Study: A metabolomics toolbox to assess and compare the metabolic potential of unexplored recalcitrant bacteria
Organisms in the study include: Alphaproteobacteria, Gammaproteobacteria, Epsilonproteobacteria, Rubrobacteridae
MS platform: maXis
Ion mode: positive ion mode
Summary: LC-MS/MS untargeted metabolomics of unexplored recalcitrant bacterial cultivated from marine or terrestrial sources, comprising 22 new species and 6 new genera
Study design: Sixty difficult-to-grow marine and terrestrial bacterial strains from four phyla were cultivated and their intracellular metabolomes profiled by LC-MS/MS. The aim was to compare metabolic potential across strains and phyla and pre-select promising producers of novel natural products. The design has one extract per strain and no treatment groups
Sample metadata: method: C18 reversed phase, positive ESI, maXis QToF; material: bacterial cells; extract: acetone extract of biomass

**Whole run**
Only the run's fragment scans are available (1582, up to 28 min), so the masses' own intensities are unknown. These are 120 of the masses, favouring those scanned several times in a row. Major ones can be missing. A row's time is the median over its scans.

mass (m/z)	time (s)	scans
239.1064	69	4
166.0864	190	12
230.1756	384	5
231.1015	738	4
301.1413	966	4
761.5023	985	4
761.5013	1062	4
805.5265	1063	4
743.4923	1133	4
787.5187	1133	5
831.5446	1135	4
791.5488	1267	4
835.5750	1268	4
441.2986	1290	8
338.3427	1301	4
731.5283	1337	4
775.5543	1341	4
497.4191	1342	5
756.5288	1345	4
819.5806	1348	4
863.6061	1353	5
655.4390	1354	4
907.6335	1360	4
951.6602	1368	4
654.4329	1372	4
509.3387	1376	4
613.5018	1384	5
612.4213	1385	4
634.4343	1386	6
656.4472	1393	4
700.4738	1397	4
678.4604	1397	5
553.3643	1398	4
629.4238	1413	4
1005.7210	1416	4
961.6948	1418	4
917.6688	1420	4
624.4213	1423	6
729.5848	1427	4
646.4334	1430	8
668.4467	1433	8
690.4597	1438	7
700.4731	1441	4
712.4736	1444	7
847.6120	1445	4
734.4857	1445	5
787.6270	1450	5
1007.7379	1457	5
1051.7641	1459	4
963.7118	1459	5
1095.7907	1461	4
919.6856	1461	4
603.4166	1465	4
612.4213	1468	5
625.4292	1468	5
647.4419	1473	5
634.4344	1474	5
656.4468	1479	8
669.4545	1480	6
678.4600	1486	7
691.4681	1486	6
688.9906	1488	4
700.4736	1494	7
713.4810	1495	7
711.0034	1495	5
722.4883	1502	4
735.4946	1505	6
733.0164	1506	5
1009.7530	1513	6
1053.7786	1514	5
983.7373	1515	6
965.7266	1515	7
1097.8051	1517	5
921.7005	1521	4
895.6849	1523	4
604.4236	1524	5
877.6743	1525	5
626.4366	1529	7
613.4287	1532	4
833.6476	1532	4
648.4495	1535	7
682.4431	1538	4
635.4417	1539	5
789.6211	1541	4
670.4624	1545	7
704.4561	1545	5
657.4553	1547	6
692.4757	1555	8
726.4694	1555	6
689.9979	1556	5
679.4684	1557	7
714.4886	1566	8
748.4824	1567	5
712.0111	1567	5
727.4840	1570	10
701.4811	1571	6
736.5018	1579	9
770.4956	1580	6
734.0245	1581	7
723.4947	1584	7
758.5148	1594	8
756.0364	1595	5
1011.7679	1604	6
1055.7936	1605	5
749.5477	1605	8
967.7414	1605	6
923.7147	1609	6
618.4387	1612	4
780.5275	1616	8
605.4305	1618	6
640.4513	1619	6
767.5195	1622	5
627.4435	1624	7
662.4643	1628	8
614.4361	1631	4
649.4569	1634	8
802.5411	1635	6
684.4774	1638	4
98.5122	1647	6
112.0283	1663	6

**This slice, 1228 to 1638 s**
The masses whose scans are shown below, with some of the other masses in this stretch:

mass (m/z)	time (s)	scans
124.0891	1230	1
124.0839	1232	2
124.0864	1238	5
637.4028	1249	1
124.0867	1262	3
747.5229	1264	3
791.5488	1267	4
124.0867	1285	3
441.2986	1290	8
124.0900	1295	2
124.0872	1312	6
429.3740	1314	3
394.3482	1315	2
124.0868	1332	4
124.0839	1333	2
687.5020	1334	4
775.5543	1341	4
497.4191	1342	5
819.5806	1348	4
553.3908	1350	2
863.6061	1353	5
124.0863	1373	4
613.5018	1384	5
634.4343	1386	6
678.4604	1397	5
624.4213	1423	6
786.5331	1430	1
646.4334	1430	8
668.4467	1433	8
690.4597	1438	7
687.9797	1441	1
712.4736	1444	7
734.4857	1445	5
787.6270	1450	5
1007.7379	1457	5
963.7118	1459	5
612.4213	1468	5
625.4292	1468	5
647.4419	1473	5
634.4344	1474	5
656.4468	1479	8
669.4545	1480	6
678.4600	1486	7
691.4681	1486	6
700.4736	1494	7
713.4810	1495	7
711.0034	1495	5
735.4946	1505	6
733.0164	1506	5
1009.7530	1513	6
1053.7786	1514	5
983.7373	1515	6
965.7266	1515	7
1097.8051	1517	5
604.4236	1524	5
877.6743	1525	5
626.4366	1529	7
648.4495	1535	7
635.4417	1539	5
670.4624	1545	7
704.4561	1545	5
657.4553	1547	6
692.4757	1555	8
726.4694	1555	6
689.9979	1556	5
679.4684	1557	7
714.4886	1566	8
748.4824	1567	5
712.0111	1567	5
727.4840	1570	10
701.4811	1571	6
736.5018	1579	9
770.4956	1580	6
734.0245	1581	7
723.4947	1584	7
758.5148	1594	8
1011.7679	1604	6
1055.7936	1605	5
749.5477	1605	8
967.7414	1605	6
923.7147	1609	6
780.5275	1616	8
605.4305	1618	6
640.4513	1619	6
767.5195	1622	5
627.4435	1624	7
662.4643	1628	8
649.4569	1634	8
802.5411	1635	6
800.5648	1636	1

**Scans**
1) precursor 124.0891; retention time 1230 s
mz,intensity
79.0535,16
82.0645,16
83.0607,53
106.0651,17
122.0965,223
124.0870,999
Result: Ion C6H10N3+, likely [M+H]+ of C6H9N3; structure open.

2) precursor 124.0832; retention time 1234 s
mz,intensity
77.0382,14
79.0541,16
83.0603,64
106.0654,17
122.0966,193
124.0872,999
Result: Unknown.

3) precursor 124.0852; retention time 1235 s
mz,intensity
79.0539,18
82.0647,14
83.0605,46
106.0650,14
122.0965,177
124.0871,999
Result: Ion C6H10N3+, likely [M+H]+ of C6H9N3; structure open.

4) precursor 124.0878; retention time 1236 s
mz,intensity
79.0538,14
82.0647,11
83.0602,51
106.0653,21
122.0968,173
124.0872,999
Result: Ion C6H10N3+, likely [M+H]+ of C6H9N3; structure open.

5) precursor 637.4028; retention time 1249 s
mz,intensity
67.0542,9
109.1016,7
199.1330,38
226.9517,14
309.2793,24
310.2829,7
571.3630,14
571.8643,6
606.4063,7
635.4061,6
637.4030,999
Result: Fragments with one fitting formula: 109.1016 C8H13+, 67.0542 C5H7+.

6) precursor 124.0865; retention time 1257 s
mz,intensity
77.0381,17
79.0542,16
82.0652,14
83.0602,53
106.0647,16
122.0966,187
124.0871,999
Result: Tentative composition C6H10N3+.

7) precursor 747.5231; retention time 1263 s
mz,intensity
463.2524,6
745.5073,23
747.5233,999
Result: The ion is C38H76NaO12+. Another ion of the same compound would help confirm this.

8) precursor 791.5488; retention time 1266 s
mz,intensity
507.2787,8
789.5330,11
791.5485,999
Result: The ion is C40H80NaO13+. Another ion of the same compound would help confirm this.

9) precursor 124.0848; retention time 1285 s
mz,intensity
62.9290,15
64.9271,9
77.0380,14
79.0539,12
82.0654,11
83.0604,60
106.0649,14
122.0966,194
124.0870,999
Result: Fragments with one fitting formula: 79.0539 C6H7+, 77.0380 C6H5+.

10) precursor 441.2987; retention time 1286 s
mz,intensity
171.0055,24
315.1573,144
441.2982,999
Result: [M+Na]+ of C26H42O4; a weak lead is Diisononyl phthalate, CC(C)CCCCCCOC(=O)c1ccccc1C(=O)OCCCCCCC(C)C or something close to it. Likely class: Benzene and substituted derivatives.
Fragment ions: 441.2982 = precursor | 315.1573 = C17H24NaO4+

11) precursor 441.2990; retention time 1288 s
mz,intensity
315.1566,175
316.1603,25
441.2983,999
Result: Likely Diisononyl phthalate, CC(C)CCCCCCOC(=O)c1ccccc1C(=O)OCCCCCCC(C)C or a close isomer (C26H42O4, [M+Na]+). Likely class: Benzene and substituted derivatives.
Fragment ions: 441.2983 = precursor | 315.1566 = C17H24NaO4+

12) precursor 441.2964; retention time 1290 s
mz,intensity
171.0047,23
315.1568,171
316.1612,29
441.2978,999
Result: [M+Na]+ of C26H42O4; a weak lead is Diisononyl phthalate, CC(C)CCCCCCOC(=O)c1ccccc1C(=O)OCCCCCCC(C)C or something close to it.
Fragment ions: 441.2978 = precursor | 315.1568 = C17H24NaO4+

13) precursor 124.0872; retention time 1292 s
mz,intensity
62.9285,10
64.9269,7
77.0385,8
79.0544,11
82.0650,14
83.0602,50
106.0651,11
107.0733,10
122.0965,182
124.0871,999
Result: Tentative composition C6H10N3+.

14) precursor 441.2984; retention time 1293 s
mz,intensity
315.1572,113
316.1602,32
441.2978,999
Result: Likely Diisononyl phthalate, CC(C)CCCCCCOC(=O)c1ccccc1C(=O)OCCCCCCC(C)C or a close isomer (C26H42O4, [M+Na]+). Likely class: Benzene and substituted derivatives.
Fragment ions: 441.2978 = precursor | 315.1572 = C17H24NaO4+

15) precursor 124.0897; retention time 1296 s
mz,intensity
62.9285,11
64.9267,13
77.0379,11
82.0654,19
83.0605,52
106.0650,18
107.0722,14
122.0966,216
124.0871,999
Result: Not annotated.

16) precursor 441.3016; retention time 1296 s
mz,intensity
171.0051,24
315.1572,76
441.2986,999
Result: [M+Na]+ of C26H42O4; a weak lead is Diisononyl phthalate, CC(C)CCCCCCOC(=O)c1ccccc1C(=O)OCCCCCCC(C)C or something close to it.
Fragment ions: 441.2986 = precursor | 315.1572 = C17H24NaO4+

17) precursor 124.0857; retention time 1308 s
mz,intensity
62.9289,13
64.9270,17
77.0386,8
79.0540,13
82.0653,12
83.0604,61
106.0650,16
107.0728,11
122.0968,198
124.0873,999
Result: Fragments with one fitting formula: 83.0604 C4H7N2+, 82.0653 C5H8N+, 79.0540 C6H7+.

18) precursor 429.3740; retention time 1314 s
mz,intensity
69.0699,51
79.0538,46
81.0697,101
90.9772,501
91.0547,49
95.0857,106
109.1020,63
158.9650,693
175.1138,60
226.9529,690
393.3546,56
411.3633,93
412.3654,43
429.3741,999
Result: Tentative composition C29H49O2+. Some main peaks are unassigned, so the spectrum may be mixed.

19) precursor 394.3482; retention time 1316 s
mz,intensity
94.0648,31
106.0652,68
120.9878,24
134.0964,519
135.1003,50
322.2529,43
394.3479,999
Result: [M+H]+ of C28H43N, probably DODPA, CC(C)(C)CC(C)(C)c1ccc(Nc2ccc(C(C)(C)CC(C)(C)C)cc2)cc1.
Fragment ions: 394.3479 = precursor | 322.2529 = C23H32N+ | 134.0964 = C9H12N+ | 106.0652 = C7H8N+ | 94.0648 = C6H8N+
Structure candidates for C28H43N [M+H]+, most likely first: DODPA, CC(C)(C)CC(C)(C)c1ccc(Nc2ccc(C(C)(C)CC(C)(C)C)cc2)cc1 0.78 | none of these 0.22

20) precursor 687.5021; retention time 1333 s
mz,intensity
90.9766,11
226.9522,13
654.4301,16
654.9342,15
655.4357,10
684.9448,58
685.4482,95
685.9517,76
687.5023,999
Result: Reads as inorganic or metal-containing ion.

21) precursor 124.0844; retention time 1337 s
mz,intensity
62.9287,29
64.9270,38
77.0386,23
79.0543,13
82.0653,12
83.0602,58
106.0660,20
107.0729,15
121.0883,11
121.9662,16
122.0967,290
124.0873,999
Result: No confident match or formula.

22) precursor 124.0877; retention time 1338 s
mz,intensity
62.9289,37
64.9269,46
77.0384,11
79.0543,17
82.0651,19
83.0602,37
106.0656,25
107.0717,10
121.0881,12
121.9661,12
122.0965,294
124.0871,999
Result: Tentative composition C6H10N3+.

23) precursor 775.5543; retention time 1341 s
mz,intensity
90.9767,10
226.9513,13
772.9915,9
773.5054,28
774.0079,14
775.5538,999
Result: Tentative composition C40H80NaO12+. Another ion of the same compound would help confirm this.

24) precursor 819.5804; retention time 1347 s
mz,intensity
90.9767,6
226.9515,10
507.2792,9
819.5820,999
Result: Tentative composition C42H84NaO13+. Another ion of the same compound would help confirm this.

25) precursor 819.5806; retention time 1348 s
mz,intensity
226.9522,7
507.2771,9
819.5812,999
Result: Ion C42H84NaO13+, likely [M+Na]+ of C42H84O13; structure open. Another ion of the same compound would help confirm this.
Fragment ions: 819.5812 = precursor | 507.2771 = C22H44NaO11+

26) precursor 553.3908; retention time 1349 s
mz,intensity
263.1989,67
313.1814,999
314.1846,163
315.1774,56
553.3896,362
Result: Ion C30H58NaO5S+, likely [M+Na]+ of C30H58O5S; structure open.
Structure candidates for C30H58O5S [M+Na]+, most likely first: Didodecyl 3,3'-sulphinylbispropionate, CCCCCCCCCCCCOC(=O)CC[S+]([O-])CCC(=O)OCCCCCCCCCCCC 0.37 | none of these 0.63

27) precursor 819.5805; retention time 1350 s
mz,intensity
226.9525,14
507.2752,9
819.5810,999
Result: Tentative composition C42H84NaO13+. Another ion of the same compound would help confirm this.

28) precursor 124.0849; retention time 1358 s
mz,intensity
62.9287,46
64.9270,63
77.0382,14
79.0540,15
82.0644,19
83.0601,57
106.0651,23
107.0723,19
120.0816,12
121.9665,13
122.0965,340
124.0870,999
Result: Fragments with one fitting formula: 83.0601 C4H7N2+.

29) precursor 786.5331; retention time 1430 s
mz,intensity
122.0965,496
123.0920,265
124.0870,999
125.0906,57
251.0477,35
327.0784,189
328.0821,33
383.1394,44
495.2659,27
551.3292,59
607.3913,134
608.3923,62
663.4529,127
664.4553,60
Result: Fragments with one fitting formula: 123.0920 C7H11N2+, 122.0965 C8H12N+.

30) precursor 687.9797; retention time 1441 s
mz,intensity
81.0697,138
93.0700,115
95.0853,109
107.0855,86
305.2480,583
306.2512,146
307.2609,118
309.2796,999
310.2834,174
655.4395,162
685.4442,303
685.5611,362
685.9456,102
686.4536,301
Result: Fragments with one fitting formula: 107.0855 C8H11+, 95.0853 C7H11+, 93.0700 C7H9+, 81.0697 C6H9+.

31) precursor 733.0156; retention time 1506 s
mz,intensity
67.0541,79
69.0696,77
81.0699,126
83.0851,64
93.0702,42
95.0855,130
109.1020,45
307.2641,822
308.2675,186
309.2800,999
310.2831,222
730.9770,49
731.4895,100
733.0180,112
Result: Fragments with one fitting formula: 95.0855 C7H11+, 83.0851 C6H11+, 81.0699 C6H9+, 69.0696 C5H9+, 67.0541 C5H7+.

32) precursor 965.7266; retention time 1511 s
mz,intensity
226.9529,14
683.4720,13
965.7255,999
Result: Tentative composition C54H102NaO12+. This scan alone may not settle the call.

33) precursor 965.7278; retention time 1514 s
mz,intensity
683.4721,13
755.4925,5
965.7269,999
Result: [M+Na]+ of C54H102O12; a weak lead is CCCCCCCCC=CCCCCCCCC(=O)OCCOCCOCCOCCOCCOCCOCCOCCOCCOC(=O)CCCCCCCC=CCCCCCCCC or something close to it. This scan alone may not settle the call.
Fragment ions: 965.7269 = precursor | 755.4925 = C39H72NaO12+

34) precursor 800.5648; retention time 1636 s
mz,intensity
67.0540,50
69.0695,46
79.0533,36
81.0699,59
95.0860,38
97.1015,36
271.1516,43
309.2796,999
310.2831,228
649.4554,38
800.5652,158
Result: Fragments with one fitting formula: 81.0699 C6H9+, 67.0540 C5H7+.

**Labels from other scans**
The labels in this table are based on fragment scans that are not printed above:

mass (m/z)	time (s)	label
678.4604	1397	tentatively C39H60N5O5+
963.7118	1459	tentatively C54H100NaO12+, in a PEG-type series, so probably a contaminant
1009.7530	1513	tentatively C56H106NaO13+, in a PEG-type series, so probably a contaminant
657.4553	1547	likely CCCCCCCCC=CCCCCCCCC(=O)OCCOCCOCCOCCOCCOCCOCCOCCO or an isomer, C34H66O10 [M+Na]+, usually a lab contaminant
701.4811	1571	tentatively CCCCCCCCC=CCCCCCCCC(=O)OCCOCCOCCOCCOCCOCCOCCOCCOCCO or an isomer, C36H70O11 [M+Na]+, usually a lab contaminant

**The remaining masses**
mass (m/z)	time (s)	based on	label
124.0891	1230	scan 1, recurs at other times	probably C6H9N3 [M+H]+ (perhaps background, or a peak's tail)
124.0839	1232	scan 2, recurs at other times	unassigned (perhaps background, or a peak's tail)
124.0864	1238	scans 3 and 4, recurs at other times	probably C6H9N3 [M+H]+ (perhaps background, or a peak's tail)
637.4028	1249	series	likely a PEG-type polymer or detergent, one of a series with steps of C2H4O
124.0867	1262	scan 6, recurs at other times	tentatively C6H10N3+ (perhaps background, or a peak's tail)
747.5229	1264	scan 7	probably C38H76NaO12+
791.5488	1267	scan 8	probably C40H80NaO13+
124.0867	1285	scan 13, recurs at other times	tentatively C6H10N3+ (perhaps background, or a peak's tail)
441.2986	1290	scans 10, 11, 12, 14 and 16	likely Diisononyl phthalate or an isomer, C26H42O4 [M+Na]+, usually a lab contaminant
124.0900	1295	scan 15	unassigned
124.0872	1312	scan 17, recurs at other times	unassigned (perhaps background, or a peak's tail)
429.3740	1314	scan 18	tentatively C29H49O2+ (the spectrum may be mixed)
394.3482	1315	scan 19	likely DODPA, C28H43N [M+H]+, usually a lab contaminant
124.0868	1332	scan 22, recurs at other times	tentatively C6H10N3+ (perhaps background, or a peak's tail)
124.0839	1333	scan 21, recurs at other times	unassigned (perhaps background, or a peak's tail)
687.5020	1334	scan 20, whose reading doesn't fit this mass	likely a PEG-type polymer or detergent, one of a series with steps of C2H4O
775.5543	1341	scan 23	tentatively C40H80NaO12+, in a PEG-type series, so probably a contaminant
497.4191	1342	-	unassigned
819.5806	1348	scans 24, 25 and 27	probably C42H84O13 [M+Na]+, in a PEG-type series, so probably a contaminant
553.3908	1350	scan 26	probably C30H58O5S [M+Na]+
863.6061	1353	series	likely a PEG-type polymer or detergent, one of a series with steps of C2H4O
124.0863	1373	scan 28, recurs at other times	unassigned (perhaps background, or a peak's tail)
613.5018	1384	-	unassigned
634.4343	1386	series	likely a PEG-type polymer or detergent, one of a series with steps of C2H4O
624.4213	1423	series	likely a PEG-type polymer or detergent, one of a series with steps of C2H4O
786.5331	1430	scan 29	unassigned
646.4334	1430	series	likely a PEG-type polymer or detergent, one of a series with steps of C2H4O
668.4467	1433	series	likely a PEG-type polymer or detergent, one of a series with steps of C2H4O
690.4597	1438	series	likely a PEG-type polymer or detergent, one of a series with steps of C2H4O
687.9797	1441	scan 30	unassigned
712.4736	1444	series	likely a PEG-type polymer or detergent, one of a series with steps of C2H4O
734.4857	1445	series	likely a PEG-type polymer or detergent, one of a series with steps of C2H4O
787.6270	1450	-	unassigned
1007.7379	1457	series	likely a PEG-type polymer or detergent, one of a series with steps of C2H4O
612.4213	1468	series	likely a PEG-type polymer or detergent, one of a series with steps of C2H4O
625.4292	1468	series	likely a PEG-type polymer or detergent, one of a series with steps of C2H4O
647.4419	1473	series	likely a PEG-type polymer or detergent, one of a series with steps of C2H4O
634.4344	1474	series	likely a PEG-type polymer or detergent, one of a series with steps of C2H4O
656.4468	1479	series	likely a PEG-type polymer or detergent, one of a series with steps of C2H4O
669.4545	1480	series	likely a PEG-type polymer or detergent, one of a series with steps of C2H4O
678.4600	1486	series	likely a PEG-type polymer or detergent, one of a series with steps of C2H4O
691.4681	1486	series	likely a PEG-type polymer or detergent, one of a series with steps of C2H4O
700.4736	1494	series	likely a PEG-type polymer or detergent, one of a series with steps of C2H4O
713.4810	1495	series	likely a PEG-type polymer or detergent, one of a series with steps of C2H4O
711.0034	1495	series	likely a PEG-type polymer or detergent, one of a series with steps of C2H4O
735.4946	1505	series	likely a PEG-type polymer or detergent, one of a series with steps of C2H4O
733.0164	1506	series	likely a PEG-type polymer or detergent, one of a series with steps of C2H4O
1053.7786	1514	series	likely a PEG-type polymer or detergent, one of a series with steps of C2H4O
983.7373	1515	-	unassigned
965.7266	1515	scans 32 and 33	tentatively CCCCCCCCC=CCCCCCCCC(=O)OCCOCCOCCOCCOCCOCCOCCOCCOCCOC(=O)CCCCCCCC=CCCCCCCCC or an isomer, C54H102O12 [M+Na]+, usually a lab contaminant
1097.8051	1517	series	likely a PEG-type polymer or detergent, one of a series with steps of C2H4O
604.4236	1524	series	likely a PEG-type polymer or detergent, one of a series with steps of C2H4O
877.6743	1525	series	likely a PEG-type polymer or detergent, one of a series with steps of C2H4O
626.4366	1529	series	likely a PEG-type polymer or detergent, one of a series with steps of C2H4O
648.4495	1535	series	likely a PEG-type polymer or detergent, one of a series with steps of C2H4O
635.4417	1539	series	likely a PEG-type polymer or detergent, one of a series with steps of C2H4O
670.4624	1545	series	likely a PEG-type polymer or detergent, one of a series with steps of C2H4O
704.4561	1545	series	likely a PEG-type polymer or detergent, one of a series with steps of C2H4O
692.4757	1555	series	likely a PEG-type polymer or detergent, one of a series with steps of C2H4O
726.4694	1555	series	likely a PEG-type polymer or detergent, one of a series with steps of C2H4O
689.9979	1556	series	likely a PEG-type polymer or detergent, one of a series with steps of C2H4O
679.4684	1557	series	likely a PEG-type polymer or detergent, one of a series with steps of C2H4O
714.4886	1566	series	likely a PEG-type polymer or detergent, one of a series with steps of C2H4O
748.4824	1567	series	likely a PEG-type polymer or detergent, one of a series with steps of C2H4O
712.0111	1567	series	likely a PEG-type polymer or detergent, one of a series with steps of C2H4O
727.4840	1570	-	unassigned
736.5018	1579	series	likely a PEG-type polymer or detergent, one of a series with steps of C2H4O
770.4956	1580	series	likely a PEG-type polymer or detergent, one of a series with steps of C2H4O
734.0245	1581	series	likely a PEG-type polymer or detergent, one of a series with steps of C2H4O
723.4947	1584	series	likely a PEG-type polymer or detergent, one of a series with steps of C2H4O
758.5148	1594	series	likely a PEG-type polymer or detergent, one of a series with steps of C2H4O
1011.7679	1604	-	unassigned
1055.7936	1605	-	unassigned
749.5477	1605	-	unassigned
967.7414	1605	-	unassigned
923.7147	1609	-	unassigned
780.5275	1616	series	likely a PEG-type polymer or detergent, one of a series with steps of C2H4O
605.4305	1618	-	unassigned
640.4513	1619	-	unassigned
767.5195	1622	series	likely a PEG-type polymer or detergent, one of a series with steps of C2H4O
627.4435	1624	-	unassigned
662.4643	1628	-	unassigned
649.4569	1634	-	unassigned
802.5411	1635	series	likely a PEG-type polymer or detergent, one of a series with steps of C2H4O
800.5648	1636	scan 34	unassigned